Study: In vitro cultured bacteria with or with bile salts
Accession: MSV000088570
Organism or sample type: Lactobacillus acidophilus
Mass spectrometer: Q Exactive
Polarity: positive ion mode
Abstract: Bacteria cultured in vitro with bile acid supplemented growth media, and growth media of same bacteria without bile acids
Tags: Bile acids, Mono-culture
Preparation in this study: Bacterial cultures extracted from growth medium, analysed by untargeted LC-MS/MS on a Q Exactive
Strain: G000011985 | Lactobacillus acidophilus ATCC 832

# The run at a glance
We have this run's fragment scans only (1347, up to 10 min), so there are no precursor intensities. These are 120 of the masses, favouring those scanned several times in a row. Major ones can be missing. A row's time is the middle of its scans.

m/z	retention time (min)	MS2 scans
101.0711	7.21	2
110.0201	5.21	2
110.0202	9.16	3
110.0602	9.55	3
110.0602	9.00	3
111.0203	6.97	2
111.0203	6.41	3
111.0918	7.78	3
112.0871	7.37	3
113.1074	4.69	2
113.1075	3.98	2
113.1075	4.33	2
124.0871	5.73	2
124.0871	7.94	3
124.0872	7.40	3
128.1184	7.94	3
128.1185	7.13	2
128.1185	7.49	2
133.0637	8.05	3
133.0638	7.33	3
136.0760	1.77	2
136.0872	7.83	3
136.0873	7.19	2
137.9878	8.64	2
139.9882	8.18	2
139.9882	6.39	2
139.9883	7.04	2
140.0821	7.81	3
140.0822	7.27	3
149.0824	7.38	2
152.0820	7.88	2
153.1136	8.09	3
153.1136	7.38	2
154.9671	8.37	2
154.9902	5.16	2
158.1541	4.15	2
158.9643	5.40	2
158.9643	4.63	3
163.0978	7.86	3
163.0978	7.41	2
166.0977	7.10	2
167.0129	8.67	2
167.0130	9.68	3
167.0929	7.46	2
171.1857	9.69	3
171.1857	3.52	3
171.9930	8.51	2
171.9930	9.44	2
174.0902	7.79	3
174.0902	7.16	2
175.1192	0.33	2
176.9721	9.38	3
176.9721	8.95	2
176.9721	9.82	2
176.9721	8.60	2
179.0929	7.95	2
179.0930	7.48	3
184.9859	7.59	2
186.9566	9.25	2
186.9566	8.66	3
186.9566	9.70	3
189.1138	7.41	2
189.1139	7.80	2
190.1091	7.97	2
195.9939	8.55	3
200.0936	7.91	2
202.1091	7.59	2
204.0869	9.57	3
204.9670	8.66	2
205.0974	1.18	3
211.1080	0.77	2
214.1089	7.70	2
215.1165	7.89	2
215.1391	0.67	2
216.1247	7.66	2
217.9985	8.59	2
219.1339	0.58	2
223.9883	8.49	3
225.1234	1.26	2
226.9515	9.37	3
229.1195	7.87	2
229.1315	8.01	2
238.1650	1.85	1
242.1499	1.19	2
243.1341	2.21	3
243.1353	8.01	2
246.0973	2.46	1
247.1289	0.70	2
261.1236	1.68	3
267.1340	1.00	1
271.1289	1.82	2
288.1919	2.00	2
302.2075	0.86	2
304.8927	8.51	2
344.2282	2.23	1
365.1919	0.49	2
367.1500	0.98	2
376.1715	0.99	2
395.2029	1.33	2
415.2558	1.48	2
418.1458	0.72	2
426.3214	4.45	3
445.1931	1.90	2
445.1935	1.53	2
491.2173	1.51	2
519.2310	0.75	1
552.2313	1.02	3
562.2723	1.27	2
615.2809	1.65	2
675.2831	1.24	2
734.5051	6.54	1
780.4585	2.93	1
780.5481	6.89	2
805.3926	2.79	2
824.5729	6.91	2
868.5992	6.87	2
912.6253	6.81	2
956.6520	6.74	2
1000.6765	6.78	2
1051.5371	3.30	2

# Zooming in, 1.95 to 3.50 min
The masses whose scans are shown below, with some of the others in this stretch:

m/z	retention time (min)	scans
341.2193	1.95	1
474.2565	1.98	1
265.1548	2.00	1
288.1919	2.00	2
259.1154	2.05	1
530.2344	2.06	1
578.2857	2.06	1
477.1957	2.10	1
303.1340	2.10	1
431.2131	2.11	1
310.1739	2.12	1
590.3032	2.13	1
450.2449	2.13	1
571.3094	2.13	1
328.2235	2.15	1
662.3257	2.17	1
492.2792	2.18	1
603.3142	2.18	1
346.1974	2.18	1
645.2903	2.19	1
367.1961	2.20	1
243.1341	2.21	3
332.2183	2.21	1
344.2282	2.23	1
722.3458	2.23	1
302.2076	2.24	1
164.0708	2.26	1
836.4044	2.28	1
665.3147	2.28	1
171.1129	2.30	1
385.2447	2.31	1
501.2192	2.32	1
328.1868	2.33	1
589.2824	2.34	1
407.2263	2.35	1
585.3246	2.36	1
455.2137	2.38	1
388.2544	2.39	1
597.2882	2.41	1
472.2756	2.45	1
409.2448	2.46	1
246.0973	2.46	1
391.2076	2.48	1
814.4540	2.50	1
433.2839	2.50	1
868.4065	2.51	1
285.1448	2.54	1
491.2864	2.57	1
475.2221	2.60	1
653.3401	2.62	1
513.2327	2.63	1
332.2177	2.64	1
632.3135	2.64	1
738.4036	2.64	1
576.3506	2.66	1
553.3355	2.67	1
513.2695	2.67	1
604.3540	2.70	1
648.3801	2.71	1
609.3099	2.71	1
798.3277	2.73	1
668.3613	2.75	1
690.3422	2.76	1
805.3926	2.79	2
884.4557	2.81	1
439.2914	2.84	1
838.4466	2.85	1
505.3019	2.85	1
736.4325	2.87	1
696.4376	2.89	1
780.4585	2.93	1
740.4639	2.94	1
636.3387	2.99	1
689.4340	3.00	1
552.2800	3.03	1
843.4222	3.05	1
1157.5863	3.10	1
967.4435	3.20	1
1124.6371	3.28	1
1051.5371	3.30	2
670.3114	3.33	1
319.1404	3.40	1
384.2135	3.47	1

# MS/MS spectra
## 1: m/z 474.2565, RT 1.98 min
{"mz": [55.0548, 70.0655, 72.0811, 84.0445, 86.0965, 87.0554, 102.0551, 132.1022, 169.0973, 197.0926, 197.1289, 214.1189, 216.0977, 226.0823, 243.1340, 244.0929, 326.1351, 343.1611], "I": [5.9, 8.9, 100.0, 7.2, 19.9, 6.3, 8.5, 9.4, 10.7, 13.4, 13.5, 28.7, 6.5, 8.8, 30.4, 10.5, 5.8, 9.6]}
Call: Peaks explained: 243.1340 C11H19N2O4+, 214.1189 C9H16N3O3+, 72.0811 C4H10N+. Ion C20H36N5O8+, likely [M+H]+ of C20H35N5O8; structure open. Estimated probability 0.99.

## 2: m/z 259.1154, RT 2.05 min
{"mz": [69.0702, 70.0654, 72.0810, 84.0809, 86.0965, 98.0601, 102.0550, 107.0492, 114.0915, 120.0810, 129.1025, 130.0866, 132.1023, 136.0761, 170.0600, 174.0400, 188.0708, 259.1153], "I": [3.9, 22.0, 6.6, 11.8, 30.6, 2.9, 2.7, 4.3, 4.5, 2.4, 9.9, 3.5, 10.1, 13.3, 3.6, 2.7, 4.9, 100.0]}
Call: By mass alone: 136.0761 C8H10NO+, 129.1025 C6H13N2O+, 86.0965 C5H12N+, 84.0809 C5H10N+, 70.0654 C4H8N+. Commonly read as 136.0761 (tyrosine immonium), 86.0965 (leucine or isoleucine immonium), 84.0809 (lysine or pipecolate immonium), though other structures fit. No confident formula. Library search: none.

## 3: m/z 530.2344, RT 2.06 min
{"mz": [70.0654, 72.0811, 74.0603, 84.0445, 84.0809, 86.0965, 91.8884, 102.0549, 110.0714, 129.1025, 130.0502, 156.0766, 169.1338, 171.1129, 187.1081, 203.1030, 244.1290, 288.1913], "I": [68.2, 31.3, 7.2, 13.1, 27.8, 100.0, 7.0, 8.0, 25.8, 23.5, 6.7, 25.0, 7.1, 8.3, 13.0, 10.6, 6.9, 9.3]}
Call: By mass alone: 110.0714 C5H8N3+, 86.0965 C5H12N+, 84.0809 C5H10N+, 72.0811 C4H10N+, 70.0654 C4H8N+. Commonly read as 110.0714 (histidine immonium), 86.0965 (leucine or isoleucine immonium), 84.0809 (lysine or pipecolate immonium), though other structures fit. Tentative formulas, best first: C23H36N3O11+, score 0.49. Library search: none.

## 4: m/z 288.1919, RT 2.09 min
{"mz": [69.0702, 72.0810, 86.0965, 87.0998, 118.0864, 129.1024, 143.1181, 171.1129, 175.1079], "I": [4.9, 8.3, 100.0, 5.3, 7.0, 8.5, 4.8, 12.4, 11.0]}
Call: Assigned product ions: 171.1129 C8H15N2O2+, 86.0965 C5H12N+. [M+H]+ of C13H25N3O4; a weak lead is Ile-Gly-Val, CCC(C)C(N)C(=O)NCC(=O)NC(C(=O)O)C(C)C or something close to it. Estimated probability 0.57. Likely class: Polypeptides.

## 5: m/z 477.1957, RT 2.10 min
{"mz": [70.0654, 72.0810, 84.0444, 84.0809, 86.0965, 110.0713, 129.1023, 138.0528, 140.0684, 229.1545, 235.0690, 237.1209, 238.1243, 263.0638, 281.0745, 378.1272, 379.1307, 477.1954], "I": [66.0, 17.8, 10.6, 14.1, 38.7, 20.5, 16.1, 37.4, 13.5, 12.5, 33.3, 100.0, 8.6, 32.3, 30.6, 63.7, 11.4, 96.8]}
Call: Assigned product ions: 378.1272 C15H21N3NaO7+, 237.1209 C10H18N2NaO3+, 70.0654 C4H8N+. Ion C20H30N4NaO8+, likely [M+Na]+ of C20H30N4O8; structure open. Estimated probability 0.88.
Structure candidates for C20H30N4O8 [M+Na]+, most likely first:
  CC(C)C(NC(=O)C1CCCN1C(=O)C(CCC(=O)O)NC(=O)C1CCC(=O)N1)C(=O)O (in silico): 19%
  something else: 81%

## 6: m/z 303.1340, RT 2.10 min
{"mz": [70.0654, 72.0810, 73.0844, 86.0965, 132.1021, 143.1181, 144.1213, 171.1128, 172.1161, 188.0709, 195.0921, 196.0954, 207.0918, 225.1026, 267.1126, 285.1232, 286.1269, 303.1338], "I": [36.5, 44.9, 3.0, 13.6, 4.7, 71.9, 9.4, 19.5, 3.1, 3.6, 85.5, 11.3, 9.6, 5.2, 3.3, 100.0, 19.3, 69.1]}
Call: Neutral losses: H2O to 285.1232. Assigned ions: 285.1232 C16H17N2O3+, 195.0921 C13H11N2+, 72.0810 C4H10N+. [M+H]+ of C16H18N2O4; best candidate, uncertain: Aspergillspin B, OCC(O)C(O)CC(O)c1nccc2c1[nH]c1ccccc12. Estimated probability 0.53.
Structure candidates for C16H18N2O4 [M+H]+, most likely first:
  Aspergillspin B, OCC(O)C(O)CC(O)c1nccc2c1[nH]c1ccccc12: 53%
  something else: 47%

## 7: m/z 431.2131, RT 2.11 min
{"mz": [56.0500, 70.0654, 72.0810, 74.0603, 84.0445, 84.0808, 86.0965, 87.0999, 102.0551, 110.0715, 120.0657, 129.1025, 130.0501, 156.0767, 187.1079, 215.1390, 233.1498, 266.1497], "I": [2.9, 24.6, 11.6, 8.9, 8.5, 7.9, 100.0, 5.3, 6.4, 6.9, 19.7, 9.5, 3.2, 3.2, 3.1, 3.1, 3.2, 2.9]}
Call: Assigned product ions: 120.0657 C4H10NO3+, 86.0965 C5H12N+, 72.0810 C4H10N+, 70.0654 C4H8N+. Ion formula probably C18H31N4O8+. Estimated probability 0.87.

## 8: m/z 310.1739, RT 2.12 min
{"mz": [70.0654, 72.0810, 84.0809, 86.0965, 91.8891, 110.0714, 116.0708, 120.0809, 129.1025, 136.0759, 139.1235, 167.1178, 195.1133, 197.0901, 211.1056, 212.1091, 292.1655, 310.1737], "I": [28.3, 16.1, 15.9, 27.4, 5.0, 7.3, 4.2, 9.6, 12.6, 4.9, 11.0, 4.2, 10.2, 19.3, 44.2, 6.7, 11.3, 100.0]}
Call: Assigned product ions: 211.1056 C8H16N2NaO3+, 197.0901 C7H14N2NaO3+, 86.0965 C5H12N+, 70.0654 C4H8N+. Ion C13H25N3NaO4+, likely [M+Na]+ of C13H25N3O4; structure open. Estimated probability 0.87.
Structure candidates for C13H25N3O4 [M+Na]+, most likely first:
  Ile-Gly-Val, CCC(C)C(N)C(=O)NCC(=O)NC(C(=O)O)C(C)C: 12%
  something else: 88%

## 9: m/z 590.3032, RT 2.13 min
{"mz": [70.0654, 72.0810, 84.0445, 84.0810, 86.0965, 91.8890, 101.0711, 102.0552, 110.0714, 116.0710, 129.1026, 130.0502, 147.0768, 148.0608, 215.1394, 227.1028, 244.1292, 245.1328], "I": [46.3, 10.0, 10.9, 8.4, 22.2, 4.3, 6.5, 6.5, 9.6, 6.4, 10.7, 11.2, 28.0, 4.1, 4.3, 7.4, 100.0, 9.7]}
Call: Fragment formulas: 244.1292 C10H18N3O4+, 147.0768 C5H11N2O3+, 86.0965 C5H12N+, 70.0654 C4H8N+. Ion formula probably C25H44N5O11+. Estimated probability 0.75.

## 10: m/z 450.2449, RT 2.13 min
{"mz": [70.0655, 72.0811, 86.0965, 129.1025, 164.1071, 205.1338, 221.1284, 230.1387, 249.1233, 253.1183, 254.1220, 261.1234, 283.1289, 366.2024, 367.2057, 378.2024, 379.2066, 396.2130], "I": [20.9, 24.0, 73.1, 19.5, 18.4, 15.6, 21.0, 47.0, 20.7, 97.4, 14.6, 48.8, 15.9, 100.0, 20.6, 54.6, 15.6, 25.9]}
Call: Likely magnesium adduct ion: MgC18H39N4O5Cl+. Estimated probability 0.74.

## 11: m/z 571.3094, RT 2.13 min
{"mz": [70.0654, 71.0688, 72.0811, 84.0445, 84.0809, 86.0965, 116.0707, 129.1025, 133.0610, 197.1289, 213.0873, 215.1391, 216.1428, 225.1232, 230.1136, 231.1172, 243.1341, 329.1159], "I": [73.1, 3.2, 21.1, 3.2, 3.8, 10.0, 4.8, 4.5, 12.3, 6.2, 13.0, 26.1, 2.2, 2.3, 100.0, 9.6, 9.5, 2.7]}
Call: By mass alone: 86.0965 C5H12N+, 72.0811 C4H10N+, 70.0654 C4H8N+. Commonly read as 70.0654 (proline immonium), though other structures fit. No confident formula. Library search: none.

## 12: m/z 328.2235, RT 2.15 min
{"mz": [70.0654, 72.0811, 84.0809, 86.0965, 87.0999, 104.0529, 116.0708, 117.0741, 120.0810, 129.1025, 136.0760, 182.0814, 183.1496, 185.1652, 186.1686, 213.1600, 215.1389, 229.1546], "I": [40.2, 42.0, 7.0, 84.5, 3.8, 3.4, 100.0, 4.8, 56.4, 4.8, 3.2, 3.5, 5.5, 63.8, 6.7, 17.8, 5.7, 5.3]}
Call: Peaks explained: 185.1652 C10H21N2O+, 116.0708 C5H10NO2+, 86.0965 C5H12N+. Ion C16H30N3O4+, likely [M+H]+ of C16H29N3O4; structure open. Estimated probability 0.97. Likely class: Carboxylic acids and derivatives.
Structure candidates for C16H29N3O4 [M+H]+, most likely first:
  Ile-Val-Pro, CCC(C)C(N)C(=O)NC(C(=O)N1CCCC1C(=O)O)C(C)C: 10%
  Val-Ile-Pro, CCC(C)C(NC(=O)C(N)C(C)C)C(=O)N1CCCC1C(=O)O: 8%
  Leu-Val-Pro, CC(C)CC(N)C(=O)NC(C(=O)N1CCCC1C(=O)O)C(C)C: 6%
  Val-Leu-Pro, CC(C)CC(NC(=O)C(N)C(C)C)C(=O)N1CCCC1C(=O)O: 4%
  something else: 72%

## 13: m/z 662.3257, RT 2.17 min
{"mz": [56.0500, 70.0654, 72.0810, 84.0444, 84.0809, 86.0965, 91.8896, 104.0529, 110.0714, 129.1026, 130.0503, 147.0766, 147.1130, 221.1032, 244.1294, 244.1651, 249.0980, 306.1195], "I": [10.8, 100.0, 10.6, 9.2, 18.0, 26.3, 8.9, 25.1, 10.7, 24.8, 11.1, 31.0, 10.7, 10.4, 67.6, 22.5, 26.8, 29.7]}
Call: Ion C29H44N9O9+, likely [M+H]+ of C29H43N9O9; structure open. Estimated probability 0.92. Likely class: Polypeptides. This scan alone may not settle the call.
Structure candidates for C29H43N9O9 [M+H]+, most likely first:
  CC(C)CC(NC(=O)CNC(=O)C(Cc1cnc[nH]1)NC(=O)C1CCC(=O)N1)C(=O)N1CCCC1C(=O)NC(CCC(N)=O)C(=O)O (in silico): 11%
  CCC(C)C(NC(=O)CNC(=O)C(Cc1cnc[nH]1)NC(=O)C1CCC(=O)N1)C(=O)N1CCCC1C(=O)NC(CCC(N)=O)C(=O)O (in silico): 8%
  something else: 81%

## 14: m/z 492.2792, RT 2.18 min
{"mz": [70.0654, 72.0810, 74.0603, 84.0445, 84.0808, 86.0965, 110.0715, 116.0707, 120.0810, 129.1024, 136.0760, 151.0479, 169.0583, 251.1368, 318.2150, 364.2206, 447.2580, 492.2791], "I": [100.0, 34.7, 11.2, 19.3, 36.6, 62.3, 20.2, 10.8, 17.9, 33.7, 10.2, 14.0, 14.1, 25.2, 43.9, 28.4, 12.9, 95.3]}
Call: Neutral losses: CH3NO to 447.2580. Assigned product ions: 86.0965 C5H12N+, 70.0654 C4H8N+. Ion C22H39N5NaO6+, likely [M+Na]+ of C22H39N5O6; structure open. Estimated probability 0.89.

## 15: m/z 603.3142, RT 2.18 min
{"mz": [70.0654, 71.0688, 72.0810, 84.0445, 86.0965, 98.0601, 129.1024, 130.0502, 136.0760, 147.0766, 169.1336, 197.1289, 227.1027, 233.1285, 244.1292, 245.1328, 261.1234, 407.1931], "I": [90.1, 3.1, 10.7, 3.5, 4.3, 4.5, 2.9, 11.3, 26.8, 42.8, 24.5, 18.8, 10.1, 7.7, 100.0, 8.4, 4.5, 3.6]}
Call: Assigned ions: 244.1292 C10H18N3O4+, 197.1289 C10H17N2O2+, 169.1336 C9H17N2O+, 147.0766 C5H11N2O3+, 136.0760 C8H10NO+, 70.0654 C4H8N+. Likely CC(C)C(N)C(=O)N1CCCC1C(=O)NC(Cc1ccc(O)cc1)C(=O)N1CCCC1C(=O)NC(CCC(N)=O)C(=O)O or a close isomer (C29H42N6O8, [M+H]+). Estimated probability 0.79. Likely class: Polypeptides.

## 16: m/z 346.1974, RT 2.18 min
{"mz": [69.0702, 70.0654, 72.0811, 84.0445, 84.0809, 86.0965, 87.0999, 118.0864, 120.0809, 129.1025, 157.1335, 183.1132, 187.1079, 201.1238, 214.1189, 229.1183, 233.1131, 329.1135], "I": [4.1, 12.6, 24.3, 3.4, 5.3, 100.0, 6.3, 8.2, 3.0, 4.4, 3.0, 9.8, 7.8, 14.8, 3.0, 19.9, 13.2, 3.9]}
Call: Fragments: 233.1131 C9H17N2O5+, 229.1183 C10H17N2O4+, 201.1238 C9H17N2O3+, 86.0965 C5H12N+, 72.0811 C4H10N+, 70.0654 C4H8N+. [M+H]+ of C15H27N3O6; a weak lead is Ile-Asp-Val, CCC(C)C(N)C(=O)NC(CC(=O)O)C(=O)NC(C(=O)O)C(C)C or something close to it. Estimated probability 0.52. Likely class: Polypeptides.
Structure candidates for C15H27N3O6 [M+H]+, most likely first:
  Ile-Asp-Val, CCC(C)C(N)C(=O)NC(CC(=O)O)C(=O)NC(C(=O)O)C(C)C: 48%
  Leu-Asp-Val, CC(C)CC(N)C(=O)NC(CC(=O)O)C(=O)NC(C(=O)O)C(C)C: 17%
  something else: 35%

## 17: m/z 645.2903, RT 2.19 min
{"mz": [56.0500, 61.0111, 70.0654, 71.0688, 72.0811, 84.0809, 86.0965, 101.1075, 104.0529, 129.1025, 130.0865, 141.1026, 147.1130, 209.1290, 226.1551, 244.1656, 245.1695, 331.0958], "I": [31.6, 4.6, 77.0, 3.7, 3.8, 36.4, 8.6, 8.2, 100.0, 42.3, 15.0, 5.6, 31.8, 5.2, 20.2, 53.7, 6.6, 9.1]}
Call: By mass alone: 147.1130 C6H15N2O2+, 129.1025 C6H13N2O+, 84.0809 C5H10N+, 70.0654 C4H8N+, 56.0500 C3H6N+. Commonly read as 84.0809 (lysine or pipecolate immonium), 70.0654 (proline immonium), though other structures fit. No confident formula. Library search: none.

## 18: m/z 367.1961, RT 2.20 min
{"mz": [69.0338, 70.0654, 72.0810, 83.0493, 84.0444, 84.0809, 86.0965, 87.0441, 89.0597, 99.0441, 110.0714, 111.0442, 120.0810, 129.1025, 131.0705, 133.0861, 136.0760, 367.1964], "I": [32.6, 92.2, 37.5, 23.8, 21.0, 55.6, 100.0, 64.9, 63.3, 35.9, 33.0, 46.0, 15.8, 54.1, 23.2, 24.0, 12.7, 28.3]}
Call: Ion C15H28N4NaO5+, likely [M+Na]+ of C15H28N4O5; structure open. Another ion of the same compound would help confirm this. Estimated probability 0.74.

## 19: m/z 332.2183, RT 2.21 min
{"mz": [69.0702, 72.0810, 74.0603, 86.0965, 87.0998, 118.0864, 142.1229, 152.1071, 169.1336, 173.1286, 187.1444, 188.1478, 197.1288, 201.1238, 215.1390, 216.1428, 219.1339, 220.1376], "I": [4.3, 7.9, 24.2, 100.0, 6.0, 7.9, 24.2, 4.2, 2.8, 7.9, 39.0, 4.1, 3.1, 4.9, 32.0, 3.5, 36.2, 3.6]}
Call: Peaks explained: 219.1339 C9H19N2O4+, 215.1390 C10H19N2O3+, 187.1444 C9H19N2O2+, 142.1229 C8H16NO+, 86.0965 C5H12N+, 74.0603 C3H8NO+. [M+H]+ of C15H29N3O5; a weak lead is Ile-Thr-Val, CCC(C)C(N)C(=O)NC(C(=O)NC(C(=O)O)C(C)C)C(C)O or something close to it. Estimated probability 0.52. Likely class: Polypeptides.
Structure candidates for C15H29N3O5 [M+H]+, most likely first:
  Ile-Thr-Val, CCC(C)C(N)C(=O)NC(C(=O)NC(C(=O)O)C(C)C)C(C)O: 41%
  Leu-Thr-Val, CC(C)CC(N)C(=O)NC(C(=O)NC(C(=O)O)C(C)C)C(C)O: 7%
  something else: 52%

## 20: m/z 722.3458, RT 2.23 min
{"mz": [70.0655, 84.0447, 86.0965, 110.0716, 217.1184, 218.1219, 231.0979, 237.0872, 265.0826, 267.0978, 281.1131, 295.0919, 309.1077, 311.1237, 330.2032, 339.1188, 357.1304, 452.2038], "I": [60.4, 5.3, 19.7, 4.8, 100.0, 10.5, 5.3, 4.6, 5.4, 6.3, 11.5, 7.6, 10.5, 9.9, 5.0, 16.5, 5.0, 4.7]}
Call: By mass alone: 86.0965 C5H12N+, 84.0447 C4H6NO+, 70.0655 C4H8N+. Commonly read as 86.0965 (leucine or isoleucine immonium), 70.0655 (proline immonium), though other structures fit. No confident formula. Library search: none.

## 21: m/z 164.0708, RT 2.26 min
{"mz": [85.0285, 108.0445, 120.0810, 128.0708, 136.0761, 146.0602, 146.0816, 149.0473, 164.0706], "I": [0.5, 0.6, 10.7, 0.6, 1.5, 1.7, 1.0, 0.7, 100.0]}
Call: Assigned ions: 146.0602 C9H8NO+, 136.0761 C8H10NO+, 120.0810 C8H10N+, 108.0445 C6H6NO+, 85.0285 C4H5O2+. Ion C9H10NO2+, likely [M+H]+ of C9H9NO2; structure open. Estimated probability 0.90.

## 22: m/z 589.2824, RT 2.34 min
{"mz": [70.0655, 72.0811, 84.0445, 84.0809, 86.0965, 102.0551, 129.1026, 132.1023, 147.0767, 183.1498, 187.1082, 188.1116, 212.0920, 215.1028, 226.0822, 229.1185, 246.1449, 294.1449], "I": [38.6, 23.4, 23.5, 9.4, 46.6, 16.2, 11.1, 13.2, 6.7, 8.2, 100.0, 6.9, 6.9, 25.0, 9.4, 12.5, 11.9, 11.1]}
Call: Peaks explained: 187.1082 C8H15N2O3+, 86.0965 C5H12N+, 70.0655 C4H8N+. Ion C24H41N6O11+, likely [M+H]+ of C24H40N6O11; structure open. Estimated probability 0.97.

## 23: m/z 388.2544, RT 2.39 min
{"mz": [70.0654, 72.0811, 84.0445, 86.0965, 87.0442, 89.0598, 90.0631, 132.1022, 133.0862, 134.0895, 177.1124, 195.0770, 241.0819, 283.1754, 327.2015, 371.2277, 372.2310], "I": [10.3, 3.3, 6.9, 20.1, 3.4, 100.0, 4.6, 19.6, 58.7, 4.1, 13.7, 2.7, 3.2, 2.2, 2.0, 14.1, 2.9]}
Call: Fragments: 371.2277 C16H35O9+, 133.0862 C6H13O3+, 89.0598 C4H9O2+. Composition C16H38NO9+; not identified further. Estimated probability 0.99.

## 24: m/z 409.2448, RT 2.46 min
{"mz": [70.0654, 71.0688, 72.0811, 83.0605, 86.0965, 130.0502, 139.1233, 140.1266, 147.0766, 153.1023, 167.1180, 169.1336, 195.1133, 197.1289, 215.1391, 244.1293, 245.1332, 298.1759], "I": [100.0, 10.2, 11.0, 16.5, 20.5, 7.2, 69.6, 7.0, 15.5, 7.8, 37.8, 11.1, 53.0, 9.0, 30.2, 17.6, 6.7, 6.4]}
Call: Fragments: 195.1133 C10H15N2O2+, 139.1233 C8H15N2+, 70.0654 C4H8N+. Ion C20H33N4O5+, likely [M+H]+ of C20H32N4O5; structure open. Estimated probability 0.92.
Structure candidates for C20H32N4O5 [M+H]+, most likely first:
  CC(C)C(NC(=O)C1CCCN1C(=O)C1CCCN1C(=O)C1CCCN1)C(=O)O (in silico): 8%
  CC(C)C(NC(=O)C1CCCN1C(=O)C1CCCN1)C(=O)N1CCCC1C(=O)O (in silico): 5%
  something else: 87%

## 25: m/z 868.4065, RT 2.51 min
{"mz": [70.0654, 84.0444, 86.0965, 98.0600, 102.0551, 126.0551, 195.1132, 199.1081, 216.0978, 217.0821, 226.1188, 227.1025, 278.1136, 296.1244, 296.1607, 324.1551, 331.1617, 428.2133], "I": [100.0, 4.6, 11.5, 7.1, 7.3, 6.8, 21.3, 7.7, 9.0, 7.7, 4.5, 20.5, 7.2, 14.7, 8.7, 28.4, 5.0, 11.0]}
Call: Peaks explained: 324.1551 C15H22N3O5+, 70.0654 C4H8N+. Composition C37H58N9O15+; not identified further. Estimated probability 0.90.

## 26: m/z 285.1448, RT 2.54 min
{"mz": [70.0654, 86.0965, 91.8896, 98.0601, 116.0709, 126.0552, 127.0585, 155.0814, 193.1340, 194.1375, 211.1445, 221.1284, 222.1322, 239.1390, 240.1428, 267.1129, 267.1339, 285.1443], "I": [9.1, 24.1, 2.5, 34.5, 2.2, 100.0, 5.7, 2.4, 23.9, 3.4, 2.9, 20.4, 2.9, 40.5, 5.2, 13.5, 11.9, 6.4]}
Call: Peaks explained: 239.1390 C12H19N2O3+, 221.1284 C12H17N2O2+, 193.1340 C11H17N2O+, 126.0552 C6H8NO2+, 98.0601 C5H8NO+, 86.0965 C5H12N+. Ion C13H21N2O5+, likely [M+H]+ of C13H20N2O5; structure open. Estimated probability 0.98. Likely class: Carboxylic acids and derivatives.

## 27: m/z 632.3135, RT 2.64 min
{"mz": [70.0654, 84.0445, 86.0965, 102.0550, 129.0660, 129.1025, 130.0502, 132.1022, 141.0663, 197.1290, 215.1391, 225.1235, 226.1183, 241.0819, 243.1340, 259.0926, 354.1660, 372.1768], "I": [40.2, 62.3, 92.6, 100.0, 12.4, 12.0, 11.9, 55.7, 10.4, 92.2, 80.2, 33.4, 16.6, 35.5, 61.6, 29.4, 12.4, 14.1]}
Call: Assigned product ions: 215.1391 C10H19N2O3+, 197.1290 C10H17N2O2+, 102.0550 C4H8NO2+, 86.0965 C5H12N+. Ion C27H46N5O12+, likely [M+H]+ of C27H45N5O12; structure open. Estimated probability 0.96.

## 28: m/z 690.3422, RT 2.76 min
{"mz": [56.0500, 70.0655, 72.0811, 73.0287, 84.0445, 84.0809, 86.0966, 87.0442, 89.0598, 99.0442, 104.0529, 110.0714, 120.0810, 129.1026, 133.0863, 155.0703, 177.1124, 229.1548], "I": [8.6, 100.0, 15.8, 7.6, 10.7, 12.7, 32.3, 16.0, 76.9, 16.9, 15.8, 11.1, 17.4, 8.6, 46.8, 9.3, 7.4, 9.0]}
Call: Ion C30H49N7NaO10+, likely [M+Na]+ of C30H49N7O10; structure open. Another ion of the same compound would help confirm this. Estimated probability 0.87.

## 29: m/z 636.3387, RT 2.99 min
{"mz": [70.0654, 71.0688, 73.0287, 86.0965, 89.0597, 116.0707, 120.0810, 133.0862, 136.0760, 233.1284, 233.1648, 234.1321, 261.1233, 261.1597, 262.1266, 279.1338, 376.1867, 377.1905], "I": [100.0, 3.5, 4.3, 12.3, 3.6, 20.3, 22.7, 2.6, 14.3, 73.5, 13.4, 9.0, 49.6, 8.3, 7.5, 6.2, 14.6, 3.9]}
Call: Peaks explained: 233.1284 C13H17N2O2+, 70.0654 C4H8N+. Ion C34H46N5O7+, likely [M+H]+ of C34H45N5O7; structure open. Estimated probability 1.00.
Structure candidates for C34H45N5O7 [M+H]+, most likely first:
  CCC(C)C(NC(=O)C(N)Cc1ccccc1)C(=O)N1CCCC1C(=O)NC(Cc1ccc(O)cc1)C(=O)N1CCCC1C(=O)O (in silico): 7%
  CC(C)CC(NC(=O)C(N)Cc1ccccc1)C(=O)N1CCCC1C(=O)NC(Cc1ccc(O)cc1)C(=O)N1CCCC1C(=O)O (in silico): 3%
  something else: 90%

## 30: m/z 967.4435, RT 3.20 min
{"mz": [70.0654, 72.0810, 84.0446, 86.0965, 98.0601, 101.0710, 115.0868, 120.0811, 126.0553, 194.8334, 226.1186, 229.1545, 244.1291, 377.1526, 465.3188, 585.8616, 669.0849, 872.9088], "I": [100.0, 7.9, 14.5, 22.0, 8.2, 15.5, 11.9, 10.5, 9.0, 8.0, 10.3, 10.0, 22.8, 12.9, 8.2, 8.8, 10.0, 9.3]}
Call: By mass alone: 115.0868 C5H11N2O+, 101.0710 C4H9N2O+, 86.0965 C5H12N+, 84.0446 C4H6NO+, 70.0654 C4H8N+. Commonly read as 86.0965 (leucine or isoleucine immonium), 70.0654 (proline immonium), though other structures fit. No confident formula. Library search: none.

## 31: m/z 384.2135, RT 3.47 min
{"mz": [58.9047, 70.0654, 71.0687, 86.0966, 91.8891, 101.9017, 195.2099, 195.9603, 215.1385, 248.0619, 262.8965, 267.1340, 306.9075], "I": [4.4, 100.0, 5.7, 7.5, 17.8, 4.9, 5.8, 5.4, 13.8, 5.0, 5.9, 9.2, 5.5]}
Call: By mass alone: 86.0966 C5H12N+, 70.0654 C4H8N+. Commonly read as 70.0654 (proline immonium), though other structures fit. No confident formula. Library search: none.

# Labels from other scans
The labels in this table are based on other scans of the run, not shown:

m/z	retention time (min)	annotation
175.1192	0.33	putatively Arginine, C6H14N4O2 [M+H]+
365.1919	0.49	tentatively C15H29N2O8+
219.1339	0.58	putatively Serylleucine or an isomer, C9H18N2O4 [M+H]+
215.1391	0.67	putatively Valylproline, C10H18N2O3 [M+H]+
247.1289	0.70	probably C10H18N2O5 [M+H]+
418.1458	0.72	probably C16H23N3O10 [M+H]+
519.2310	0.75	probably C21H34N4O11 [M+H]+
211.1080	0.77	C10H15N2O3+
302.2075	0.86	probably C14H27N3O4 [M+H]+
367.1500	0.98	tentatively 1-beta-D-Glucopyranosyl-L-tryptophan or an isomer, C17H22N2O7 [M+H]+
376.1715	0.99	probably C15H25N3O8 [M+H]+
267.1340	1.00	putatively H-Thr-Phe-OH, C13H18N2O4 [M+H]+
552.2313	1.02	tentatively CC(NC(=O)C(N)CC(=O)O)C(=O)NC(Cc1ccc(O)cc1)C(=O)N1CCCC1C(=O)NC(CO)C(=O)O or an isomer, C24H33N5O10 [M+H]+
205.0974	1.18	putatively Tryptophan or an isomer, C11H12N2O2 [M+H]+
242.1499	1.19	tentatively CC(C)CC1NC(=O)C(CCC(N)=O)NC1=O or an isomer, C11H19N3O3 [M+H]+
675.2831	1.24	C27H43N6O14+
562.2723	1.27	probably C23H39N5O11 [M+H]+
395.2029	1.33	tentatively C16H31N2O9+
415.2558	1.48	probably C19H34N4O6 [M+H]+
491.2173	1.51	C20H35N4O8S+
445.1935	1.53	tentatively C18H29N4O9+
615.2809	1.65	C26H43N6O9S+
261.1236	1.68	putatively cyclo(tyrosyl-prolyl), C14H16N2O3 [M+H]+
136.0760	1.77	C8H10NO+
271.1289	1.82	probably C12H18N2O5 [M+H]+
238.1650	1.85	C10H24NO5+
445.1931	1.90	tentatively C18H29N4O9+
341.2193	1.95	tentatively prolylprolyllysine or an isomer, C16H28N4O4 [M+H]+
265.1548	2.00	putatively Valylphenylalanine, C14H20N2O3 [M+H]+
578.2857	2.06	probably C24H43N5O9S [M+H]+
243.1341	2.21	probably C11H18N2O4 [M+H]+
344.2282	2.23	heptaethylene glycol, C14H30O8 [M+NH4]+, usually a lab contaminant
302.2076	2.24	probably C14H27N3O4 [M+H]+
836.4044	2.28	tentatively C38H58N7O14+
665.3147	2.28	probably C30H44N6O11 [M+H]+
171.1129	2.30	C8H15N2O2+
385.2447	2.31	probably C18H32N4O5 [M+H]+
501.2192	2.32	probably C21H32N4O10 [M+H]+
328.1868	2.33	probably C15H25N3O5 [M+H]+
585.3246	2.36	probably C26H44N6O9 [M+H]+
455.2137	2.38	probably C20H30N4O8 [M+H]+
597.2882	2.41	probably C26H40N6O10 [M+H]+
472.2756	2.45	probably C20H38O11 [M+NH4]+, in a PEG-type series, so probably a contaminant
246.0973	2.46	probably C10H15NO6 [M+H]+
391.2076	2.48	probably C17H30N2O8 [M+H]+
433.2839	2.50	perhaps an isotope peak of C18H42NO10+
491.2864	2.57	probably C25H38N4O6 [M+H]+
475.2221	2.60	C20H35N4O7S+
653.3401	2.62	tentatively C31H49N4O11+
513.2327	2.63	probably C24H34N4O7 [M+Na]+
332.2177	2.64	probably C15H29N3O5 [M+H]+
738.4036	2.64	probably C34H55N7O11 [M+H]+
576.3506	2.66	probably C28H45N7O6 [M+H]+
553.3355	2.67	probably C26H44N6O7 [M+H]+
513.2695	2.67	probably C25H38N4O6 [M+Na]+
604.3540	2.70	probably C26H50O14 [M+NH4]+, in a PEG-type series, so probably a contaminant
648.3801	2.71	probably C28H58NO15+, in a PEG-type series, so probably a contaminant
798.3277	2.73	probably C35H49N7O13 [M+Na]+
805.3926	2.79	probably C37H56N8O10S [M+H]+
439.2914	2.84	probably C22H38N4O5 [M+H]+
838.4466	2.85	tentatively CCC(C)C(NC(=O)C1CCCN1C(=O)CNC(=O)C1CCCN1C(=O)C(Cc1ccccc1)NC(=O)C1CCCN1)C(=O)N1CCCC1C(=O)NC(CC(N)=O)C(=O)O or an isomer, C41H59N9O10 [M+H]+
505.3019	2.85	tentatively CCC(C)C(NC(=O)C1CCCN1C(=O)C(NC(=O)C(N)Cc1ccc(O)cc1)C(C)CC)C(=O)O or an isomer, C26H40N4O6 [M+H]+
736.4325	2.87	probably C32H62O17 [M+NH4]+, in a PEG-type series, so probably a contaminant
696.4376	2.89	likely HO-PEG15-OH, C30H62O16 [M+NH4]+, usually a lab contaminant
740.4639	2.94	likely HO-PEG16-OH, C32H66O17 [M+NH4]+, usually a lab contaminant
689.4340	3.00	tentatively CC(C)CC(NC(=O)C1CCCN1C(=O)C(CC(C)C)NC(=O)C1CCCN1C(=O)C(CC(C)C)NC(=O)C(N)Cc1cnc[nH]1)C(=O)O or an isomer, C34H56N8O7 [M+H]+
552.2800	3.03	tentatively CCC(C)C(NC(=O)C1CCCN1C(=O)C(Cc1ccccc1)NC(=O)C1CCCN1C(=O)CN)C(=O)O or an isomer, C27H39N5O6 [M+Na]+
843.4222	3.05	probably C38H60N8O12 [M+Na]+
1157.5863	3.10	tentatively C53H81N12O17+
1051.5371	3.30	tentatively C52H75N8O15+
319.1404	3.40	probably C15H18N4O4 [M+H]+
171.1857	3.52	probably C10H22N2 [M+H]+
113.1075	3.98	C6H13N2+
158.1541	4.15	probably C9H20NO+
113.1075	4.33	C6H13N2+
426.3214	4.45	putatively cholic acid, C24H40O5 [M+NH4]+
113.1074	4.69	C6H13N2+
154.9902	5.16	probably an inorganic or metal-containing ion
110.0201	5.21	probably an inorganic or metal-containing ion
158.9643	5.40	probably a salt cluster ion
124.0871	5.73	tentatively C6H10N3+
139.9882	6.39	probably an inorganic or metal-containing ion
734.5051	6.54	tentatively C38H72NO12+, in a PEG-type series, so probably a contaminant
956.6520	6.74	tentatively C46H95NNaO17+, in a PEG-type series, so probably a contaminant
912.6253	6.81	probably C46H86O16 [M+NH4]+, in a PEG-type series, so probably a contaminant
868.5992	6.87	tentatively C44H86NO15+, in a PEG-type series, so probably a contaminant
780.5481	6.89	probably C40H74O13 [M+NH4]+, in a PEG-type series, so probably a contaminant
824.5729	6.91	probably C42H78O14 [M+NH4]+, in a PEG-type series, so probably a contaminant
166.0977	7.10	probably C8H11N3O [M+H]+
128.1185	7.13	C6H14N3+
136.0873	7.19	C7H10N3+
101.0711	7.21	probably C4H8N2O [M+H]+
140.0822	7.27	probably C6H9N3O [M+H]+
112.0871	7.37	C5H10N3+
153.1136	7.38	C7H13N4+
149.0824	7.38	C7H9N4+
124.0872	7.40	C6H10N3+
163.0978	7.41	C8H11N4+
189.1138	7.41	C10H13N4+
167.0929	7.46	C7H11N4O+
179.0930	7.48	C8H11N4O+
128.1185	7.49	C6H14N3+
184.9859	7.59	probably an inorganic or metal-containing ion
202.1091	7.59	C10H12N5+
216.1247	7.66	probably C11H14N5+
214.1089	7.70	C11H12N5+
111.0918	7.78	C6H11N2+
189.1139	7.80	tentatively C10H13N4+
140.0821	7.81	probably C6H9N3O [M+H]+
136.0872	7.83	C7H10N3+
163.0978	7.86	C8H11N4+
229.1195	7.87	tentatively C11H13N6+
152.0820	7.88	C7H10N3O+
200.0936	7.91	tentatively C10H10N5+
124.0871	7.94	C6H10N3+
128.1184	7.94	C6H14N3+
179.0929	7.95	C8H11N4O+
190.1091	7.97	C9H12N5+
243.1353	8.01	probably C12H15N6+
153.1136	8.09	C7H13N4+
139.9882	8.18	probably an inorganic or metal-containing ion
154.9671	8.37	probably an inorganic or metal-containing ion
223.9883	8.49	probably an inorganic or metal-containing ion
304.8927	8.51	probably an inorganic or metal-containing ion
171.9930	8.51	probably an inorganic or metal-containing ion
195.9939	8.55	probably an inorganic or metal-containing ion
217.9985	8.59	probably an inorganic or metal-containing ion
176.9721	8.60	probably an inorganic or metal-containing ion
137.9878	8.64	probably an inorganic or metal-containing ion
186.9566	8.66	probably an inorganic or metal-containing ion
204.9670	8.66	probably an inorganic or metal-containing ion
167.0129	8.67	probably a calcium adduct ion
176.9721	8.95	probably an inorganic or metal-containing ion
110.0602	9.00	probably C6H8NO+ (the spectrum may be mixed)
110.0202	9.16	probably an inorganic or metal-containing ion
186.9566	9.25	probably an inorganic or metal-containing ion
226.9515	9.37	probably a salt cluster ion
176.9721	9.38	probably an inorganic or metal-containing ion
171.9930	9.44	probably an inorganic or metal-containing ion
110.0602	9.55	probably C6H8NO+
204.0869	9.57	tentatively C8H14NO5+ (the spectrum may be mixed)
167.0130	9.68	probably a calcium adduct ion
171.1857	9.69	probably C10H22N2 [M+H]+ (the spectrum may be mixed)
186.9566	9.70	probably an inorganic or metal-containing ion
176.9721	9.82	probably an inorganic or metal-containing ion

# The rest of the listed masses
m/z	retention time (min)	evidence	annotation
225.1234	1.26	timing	probably [M+H-NH3]+ of the molecule that gives 242.1499 (tentatively CC(C)CC1NC(=O)C(CCC(N)=O)NC1=O or an isomer)
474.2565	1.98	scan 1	probably C20H35N5O8 [M+H]+
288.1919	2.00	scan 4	tentatively Ile-Gly-Val or an isomer, C13H25N3O4 [M+H]+
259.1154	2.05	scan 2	unknown
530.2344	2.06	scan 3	unknown
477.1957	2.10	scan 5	probably C20H30N4O8 [M+Na]+
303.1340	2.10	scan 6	tentatively Aspergillspin B, C16H18N2O4 [M+H]+
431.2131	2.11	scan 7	tentatively C18H31N4O8+
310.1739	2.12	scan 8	probably C13H25N3O4 [M+Na]+
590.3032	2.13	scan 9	tentatively C25H44N5O11+
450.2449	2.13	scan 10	probably a magnesium adduct ion
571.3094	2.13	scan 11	unknown
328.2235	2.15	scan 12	probably C16H29N3O4 [M+H]+
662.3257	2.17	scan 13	probably C29H43N9O9 [M+H]+
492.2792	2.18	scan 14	probably C22H39N5O6 [M+Na]+
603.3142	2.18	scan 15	likely CC(C)C(N)C(=O)N1CCCC1C(=O)NC(Cc1ccc(O)cc1)C(=O)N1CCCC1C(=O)NC(CCC(N)=O)C(=O)O or an isomer, C29H42N6O8 [M+H]+
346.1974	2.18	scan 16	tentatively Ile-Asp-Val or an isomer, C15H27N3O6 [M+H]+
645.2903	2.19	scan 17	unknown
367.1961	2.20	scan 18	probably C15H28N4O5 [M+Na]+
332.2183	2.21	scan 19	tentatively Ile-Thr-Val or an isomer, C15H29N3O5 [M+H]+
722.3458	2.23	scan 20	unknown
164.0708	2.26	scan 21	probably C9H9NO2 [M+H]+
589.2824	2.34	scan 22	probably C24H40N6O11 [M+H]+
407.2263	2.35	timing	probably [M+Na]+ of the molecule that gives 385.2447 (C18H32N4O5)
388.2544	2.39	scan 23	C16H38NO9+
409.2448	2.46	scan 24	probably C20H32N4O5 [M+H]+
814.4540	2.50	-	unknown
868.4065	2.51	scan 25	C37H58N9O15+
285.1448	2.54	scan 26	probably C13H20N2O5 [M+H]+
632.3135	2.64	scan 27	probably C27H45N5O12 [M+H]+
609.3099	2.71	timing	probably [M+Na]+ of the molecule that gives 604.3540 (C26H50O14), in a PEG-type series, so probably a contaminant
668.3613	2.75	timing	probably [M+H]+ of the molecule that gives 690.3422 (C30H49N7O10)
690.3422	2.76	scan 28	probably C30H49N7O10 [M+Na]+
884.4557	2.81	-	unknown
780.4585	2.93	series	likely an ethoxylated polymer, in a series with steps of C2H4O
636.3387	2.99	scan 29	probably C34H45N5O7 [M+H]+
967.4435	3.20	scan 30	unknown
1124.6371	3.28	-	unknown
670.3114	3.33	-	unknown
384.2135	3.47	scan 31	unknown
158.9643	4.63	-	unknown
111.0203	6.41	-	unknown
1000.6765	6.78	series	likely an ethoxylated polymer, in a series with steps of C2H4O
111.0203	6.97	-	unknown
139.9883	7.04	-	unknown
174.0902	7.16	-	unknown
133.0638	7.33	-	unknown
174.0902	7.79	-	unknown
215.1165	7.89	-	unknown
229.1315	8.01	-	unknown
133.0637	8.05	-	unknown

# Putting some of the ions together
- At 1.19 min, 2 masses probably come from one molecule, tentatively CC(C)CC1NC(=O)C(CCC(N)=O)NC1=O or an isomer (C11H19N3O3): 242.1499 [M+H]+ and 225.1234 [M+H-NH3]+.
- At 2.31 min, 2 masses probably come from one molecule, C18H32N4O5: 385.2447 [M+H]+ and 407.2263 [M+Na]+.
- At 2.70 min, 2 masses probably come from one molecule, C26H50O14, in a PEG-type series, so probably a contaminant: 604.3540 [M+NH4]+ and 609.3099 [M+Na]+.
- At 2.76 min, 2 masses probably come from one molecule, C30H49N7O10: 690.3422 [M+Na]+ and 668.3613 [M+H]+.